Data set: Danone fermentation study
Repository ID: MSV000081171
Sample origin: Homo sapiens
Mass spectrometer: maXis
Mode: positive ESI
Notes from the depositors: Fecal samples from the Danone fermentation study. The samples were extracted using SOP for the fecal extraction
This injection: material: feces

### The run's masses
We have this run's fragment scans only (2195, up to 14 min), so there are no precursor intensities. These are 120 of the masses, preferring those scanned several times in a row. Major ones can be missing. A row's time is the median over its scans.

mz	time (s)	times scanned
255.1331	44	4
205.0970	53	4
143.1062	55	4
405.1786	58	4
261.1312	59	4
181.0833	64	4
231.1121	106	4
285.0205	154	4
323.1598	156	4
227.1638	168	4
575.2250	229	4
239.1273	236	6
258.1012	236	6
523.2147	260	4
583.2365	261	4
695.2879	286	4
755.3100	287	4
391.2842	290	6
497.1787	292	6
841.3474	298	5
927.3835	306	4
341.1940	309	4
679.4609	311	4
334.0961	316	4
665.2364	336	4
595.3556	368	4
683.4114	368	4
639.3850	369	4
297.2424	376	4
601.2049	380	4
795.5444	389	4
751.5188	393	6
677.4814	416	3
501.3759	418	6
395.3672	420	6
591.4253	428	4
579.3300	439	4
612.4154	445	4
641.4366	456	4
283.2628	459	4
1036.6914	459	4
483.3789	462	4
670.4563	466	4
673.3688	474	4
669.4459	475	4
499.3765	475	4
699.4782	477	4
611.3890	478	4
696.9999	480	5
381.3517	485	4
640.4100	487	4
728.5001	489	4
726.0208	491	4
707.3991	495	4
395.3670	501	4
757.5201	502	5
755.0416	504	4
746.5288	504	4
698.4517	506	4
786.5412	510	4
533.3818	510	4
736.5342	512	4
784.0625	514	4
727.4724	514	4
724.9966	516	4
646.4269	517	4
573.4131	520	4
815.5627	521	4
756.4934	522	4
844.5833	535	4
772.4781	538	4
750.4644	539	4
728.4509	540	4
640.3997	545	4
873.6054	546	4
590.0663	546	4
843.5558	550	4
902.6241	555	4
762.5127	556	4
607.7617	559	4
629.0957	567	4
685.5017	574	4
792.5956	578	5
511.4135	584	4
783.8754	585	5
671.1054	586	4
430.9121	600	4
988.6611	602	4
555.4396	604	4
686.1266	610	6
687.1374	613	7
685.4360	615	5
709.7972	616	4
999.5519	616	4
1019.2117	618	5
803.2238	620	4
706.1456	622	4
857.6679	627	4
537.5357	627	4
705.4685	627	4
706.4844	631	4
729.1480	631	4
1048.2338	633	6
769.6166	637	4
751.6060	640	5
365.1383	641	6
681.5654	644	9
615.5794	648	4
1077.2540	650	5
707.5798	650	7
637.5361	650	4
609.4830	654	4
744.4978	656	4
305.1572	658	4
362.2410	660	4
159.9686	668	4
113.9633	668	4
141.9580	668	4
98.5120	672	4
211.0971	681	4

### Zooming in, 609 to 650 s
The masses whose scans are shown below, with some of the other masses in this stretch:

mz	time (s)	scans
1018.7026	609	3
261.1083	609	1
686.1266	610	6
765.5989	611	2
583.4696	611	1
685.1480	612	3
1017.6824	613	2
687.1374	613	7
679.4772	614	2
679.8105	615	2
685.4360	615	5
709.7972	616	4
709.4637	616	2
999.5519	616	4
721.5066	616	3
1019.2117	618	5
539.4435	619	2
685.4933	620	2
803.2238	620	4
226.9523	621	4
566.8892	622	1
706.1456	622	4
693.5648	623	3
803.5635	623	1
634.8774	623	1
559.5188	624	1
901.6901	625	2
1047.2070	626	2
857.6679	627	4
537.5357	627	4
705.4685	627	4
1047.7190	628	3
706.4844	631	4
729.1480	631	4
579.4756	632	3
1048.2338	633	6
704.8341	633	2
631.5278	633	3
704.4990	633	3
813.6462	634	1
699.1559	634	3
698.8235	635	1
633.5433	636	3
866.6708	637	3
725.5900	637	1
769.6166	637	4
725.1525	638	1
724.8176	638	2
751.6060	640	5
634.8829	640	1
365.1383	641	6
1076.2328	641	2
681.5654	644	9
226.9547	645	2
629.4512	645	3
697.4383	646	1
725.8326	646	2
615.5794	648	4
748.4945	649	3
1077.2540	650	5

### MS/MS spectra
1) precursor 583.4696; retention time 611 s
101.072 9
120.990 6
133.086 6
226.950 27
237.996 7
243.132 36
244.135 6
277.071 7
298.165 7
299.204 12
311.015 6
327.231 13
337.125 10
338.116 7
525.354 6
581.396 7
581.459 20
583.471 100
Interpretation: Small ions: 133.086 C6H13O3+, 101.072 C4H9N2O+. Possible markers: 133.086 (polyethylene glycol unit).

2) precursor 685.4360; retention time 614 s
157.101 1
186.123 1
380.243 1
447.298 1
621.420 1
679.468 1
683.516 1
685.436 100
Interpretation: Losses from the precursor: CH2O2 + H2O to 621.420. Ion formula probably C42H63NaO4P+. This ion alone may not settle the call.

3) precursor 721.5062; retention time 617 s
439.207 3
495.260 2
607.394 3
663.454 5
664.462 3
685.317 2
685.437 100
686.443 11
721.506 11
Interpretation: Ion formula probably C44H70N2O4P+. This ion alone may not settle the call. Much of the strong signal is not assigned to this ion.

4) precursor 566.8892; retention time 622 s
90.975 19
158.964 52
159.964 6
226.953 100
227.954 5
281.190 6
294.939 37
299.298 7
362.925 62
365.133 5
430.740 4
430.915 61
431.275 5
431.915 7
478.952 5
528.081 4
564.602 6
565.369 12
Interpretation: Reads as salt cluster ion.

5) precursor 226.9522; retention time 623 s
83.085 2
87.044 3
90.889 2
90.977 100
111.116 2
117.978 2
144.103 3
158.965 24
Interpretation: Reads as salt cluster ion.

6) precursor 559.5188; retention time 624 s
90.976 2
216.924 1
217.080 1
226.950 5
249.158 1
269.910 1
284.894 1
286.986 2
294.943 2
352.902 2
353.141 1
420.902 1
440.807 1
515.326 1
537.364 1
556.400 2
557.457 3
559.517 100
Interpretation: Ion formula C34H68N2NaO2+; adduct and structure open. This ion alone may not settle the call.

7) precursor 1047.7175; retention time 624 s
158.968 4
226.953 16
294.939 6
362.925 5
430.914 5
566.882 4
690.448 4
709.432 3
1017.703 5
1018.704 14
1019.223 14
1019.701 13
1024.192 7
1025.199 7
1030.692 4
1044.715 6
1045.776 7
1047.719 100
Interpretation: Losses from the precursor: NH3 to 1030.692, CH2O to 1017.703.

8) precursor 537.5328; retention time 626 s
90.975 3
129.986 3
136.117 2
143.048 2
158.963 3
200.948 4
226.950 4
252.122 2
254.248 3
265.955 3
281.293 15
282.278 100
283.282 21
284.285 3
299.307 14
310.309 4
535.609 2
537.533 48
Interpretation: Tentatively N-[2-(hexadecanoylamino)ethyl]hexadecanamide, CCCCCCCCCCCCCCCC(=O)NCCNC(=O)CCCCCCCCCCCCCCC or a related isomer (C34H68N2O2, [M+H]+). This scan alone may not settle the call.

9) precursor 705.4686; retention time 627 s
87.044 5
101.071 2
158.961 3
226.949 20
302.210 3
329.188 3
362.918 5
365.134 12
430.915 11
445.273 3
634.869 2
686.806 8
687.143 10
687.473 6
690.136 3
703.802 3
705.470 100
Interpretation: Small ions: 101.071 C4H9N2O+, 87.044 C4H7O2+.

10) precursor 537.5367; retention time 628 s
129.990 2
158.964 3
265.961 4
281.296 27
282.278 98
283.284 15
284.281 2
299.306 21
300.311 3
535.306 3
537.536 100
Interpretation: Tentatively N-[2-(hexadecanoylamino)ethyl]hexadecanamide, CCCCCCCCCCCCCCCC(=O)NCCNC(=O)CCCCCCCCCCCCCCC or a related isomer (C34H68N2O2, [M+H]+). Class: Fatty Acyls.

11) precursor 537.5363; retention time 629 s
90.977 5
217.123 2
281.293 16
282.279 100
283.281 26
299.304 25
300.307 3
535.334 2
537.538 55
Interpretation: Tentatively N-[2-(hexadecanoylamino)ethyl]hexadecanamide, CCCCCCCCCCCCCCCC(=O)NCCNC(=O)CCCCCCCCCCCCCCC or a related isomer (C34H68N2O2, [M+H]+). This scan alone may not settle the call.

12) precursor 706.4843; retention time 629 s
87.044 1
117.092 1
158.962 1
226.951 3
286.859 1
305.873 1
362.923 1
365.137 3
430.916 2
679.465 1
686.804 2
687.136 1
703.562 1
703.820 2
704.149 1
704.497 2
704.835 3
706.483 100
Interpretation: Small ions: 117.092 C6H13O2+, 87.044 C4H7O2+.

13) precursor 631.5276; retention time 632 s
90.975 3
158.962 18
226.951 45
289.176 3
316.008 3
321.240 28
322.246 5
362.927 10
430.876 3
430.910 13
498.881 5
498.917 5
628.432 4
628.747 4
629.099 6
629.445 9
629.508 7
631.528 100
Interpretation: Ion formula probably C38H72NaO5+. This scan alone may not settle the call.

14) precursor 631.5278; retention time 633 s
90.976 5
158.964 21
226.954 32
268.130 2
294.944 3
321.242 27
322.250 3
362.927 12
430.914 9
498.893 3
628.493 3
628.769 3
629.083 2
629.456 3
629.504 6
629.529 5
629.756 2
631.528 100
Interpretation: Ion formula probably C38H72NaO5+. This scan alone may not settle the call.

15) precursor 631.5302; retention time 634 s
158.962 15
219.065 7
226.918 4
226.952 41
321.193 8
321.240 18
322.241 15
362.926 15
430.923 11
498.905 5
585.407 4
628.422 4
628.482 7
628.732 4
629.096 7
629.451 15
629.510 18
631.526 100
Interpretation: Ion formula probably C38H72NaO5+. This scan alone may not settle the call.

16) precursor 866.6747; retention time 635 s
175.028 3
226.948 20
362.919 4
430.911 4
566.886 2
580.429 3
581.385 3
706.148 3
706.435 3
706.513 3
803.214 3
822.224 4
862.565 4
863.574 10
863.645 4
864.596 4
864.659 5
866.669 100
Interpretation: Ion formula probably C48H93NNaO10+. This ion alone may not settle the call.

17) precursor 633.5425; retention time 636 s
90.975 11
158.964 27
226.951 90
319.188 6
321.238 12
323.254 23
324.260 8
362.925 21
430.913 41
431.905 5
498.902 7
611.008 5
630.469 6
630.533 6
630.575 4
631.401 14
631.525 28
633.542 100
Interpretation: Reads as inorganic or metal-containing ion.

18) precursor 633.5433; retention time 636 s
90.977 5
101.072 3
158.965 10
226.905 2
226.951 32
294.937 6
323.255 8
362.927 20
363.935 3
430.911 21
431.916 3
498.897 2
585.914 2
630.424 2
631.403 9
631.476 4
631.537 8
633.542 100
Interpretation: Ion formula probably C38H74NaO5+. This ion alone may not settle the call.

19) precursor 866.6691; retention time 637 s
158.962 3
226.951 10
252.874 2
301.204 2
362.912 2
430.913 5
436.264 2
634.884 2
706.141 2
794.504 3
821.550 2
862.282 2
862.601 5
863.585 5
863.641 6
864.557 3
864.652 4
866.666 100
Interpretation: Ion formula probably C48H93NNaO10+. This ion alone may not settle the call.

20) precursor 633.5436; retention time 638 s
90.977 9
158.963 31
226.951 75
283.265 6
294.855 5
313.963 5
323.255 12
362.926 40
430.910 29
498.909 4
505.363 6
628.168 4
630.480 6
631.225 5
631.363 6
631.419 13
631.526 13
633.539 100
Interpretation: Ion formula probably C38H74NaO5+. This ion alone may not settle the call. Much of the strong signal is not assigned to this ion.

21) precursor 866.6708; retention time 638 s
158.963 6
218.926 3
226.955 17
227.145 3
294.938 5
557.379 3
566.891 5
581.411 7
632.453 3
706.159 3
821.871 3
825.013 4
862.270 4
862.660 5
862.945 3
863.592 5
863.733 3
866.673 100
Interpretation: Ion formula probably C48H93NNaO10+. This ion alone may not settle the call.

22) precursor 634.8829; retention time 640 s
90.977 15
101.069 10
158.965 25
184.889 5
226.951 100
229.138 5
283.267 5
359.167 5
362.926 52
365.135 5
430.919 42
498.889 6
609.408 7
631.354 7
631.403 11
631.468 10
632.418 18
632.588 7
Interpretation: Reads as inorganic or metal-containing ion.

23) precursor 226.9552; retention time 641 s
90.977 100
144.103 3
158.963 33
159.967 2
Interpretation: Reads as inorganic or metal-containing ion. This scan alone may not settle the call.

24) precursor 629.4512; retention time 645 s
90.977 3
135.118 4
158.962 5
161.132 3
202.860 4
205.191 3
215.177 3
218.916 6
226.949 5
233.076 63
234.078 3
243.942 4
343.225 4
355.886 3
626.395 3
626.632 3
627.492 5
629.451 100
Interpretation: Ion formula probably C37H61N2O6+. This scan alone may not settle the call.

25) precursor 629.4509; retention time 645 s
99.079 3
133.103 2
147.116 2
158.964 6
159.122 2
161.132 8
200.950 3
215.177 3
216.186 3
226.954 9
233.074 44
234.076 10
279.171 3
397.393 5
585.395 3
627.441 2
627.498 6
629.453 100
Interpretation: Ion formula probably C37H61N2O6+. This scan alone may not settle the call.

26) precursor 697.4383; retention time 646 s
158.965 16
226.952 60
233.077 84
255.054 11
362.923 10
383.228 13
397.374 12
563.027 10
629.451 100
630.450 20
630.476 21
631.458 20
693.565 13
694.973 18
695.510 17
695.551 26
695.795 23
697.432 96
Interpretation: Unassigned.

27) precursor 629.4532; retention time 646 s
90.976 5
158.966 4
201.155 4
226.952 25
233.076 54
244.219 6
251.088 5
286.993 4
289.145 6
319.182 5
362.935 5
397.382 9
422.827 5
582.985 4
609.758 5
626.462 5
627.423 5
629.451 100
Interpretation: Ion formula probably C37H61N2O6+. This scan alone may not settle the call.

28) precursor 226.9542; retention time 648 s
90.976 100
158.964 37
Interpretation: Reads as salt cluster ion.

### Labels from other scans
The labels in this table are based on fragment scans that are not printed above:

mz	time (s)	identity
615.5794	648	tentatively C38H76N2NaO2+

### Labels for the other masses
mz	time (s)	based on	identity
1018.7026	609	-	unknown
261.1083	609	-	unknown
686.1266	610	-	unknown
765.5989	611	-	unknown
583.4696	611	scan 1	unknown
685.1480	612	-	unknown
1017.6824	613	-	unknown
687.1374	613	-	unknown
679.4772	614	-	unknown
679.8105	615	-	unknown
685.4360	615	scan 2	tentatively C42H63NaO4P+
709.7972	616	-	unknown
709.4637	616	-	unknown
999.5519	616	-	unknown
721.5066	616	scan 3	tentatively C44H70N2O4P+ (the spectrum may be mixed)
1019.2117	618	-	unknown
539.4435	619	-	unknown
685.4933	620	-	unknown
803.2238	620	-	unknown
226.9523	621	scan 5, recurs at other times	probably a salt cluster ion (perhaps background, or a peak's tail)
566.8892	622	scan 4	probably a salt cluster ion
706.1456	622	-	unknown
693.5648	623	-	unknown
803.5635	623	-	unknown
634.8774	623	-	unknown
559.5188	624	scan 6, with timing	probably [M+Na]+ of the molecule that gives 537.5357 (tentatively N-[2-(hexadecanoylamino)ethyl]hexadecanamide or an isomer), usually a lab contaminant
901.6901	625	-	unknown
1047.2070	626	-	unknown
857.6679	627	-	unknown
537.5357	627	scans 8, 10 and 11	tentatively N-[2-(hexadecanoylamino)ethyl]hexadecanamide or an isomer, C34H68N2O2 [M+H]+, usually a lab contaminant
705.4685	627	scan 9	unknown
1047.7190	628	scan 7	unknown
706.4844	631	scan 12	unknown
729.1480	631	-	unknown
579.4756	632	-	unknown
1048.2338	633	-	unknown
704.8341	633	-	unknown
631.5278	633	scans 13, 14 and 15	tentatively C38H72NaO5+
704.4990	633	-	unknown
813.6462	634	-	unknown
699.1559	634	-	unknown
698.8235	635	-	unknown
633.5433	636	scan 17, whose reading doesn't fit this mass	unknown
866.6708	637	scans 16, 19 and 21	tentatively C48H93NNaO10+
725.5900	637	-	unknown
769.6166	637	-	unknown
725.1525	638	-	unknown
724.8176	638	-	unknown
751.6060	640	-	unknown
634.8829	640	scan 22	probably an inorganic or metal-containing ion
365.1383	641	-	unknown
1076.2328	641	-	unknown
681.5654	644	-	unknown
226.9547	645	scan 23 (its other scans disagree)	probably an inorganic or metal-containing ion
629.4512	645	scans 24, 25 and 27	tentatively C37H61N2O6+
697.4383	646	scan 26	unknown
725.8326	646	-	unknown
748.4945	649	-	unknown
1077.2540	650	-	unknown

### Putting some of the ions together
- At 627 s, 2 masses probably come from one molecule, tentatively N-[2-(hexadecanoylamino)ethyl]hexadecanamide or an isomer (C34H68N2O2), usually a lab contaminant: 537.5357 [M+H]+ and 559.5188 [M+Na]+.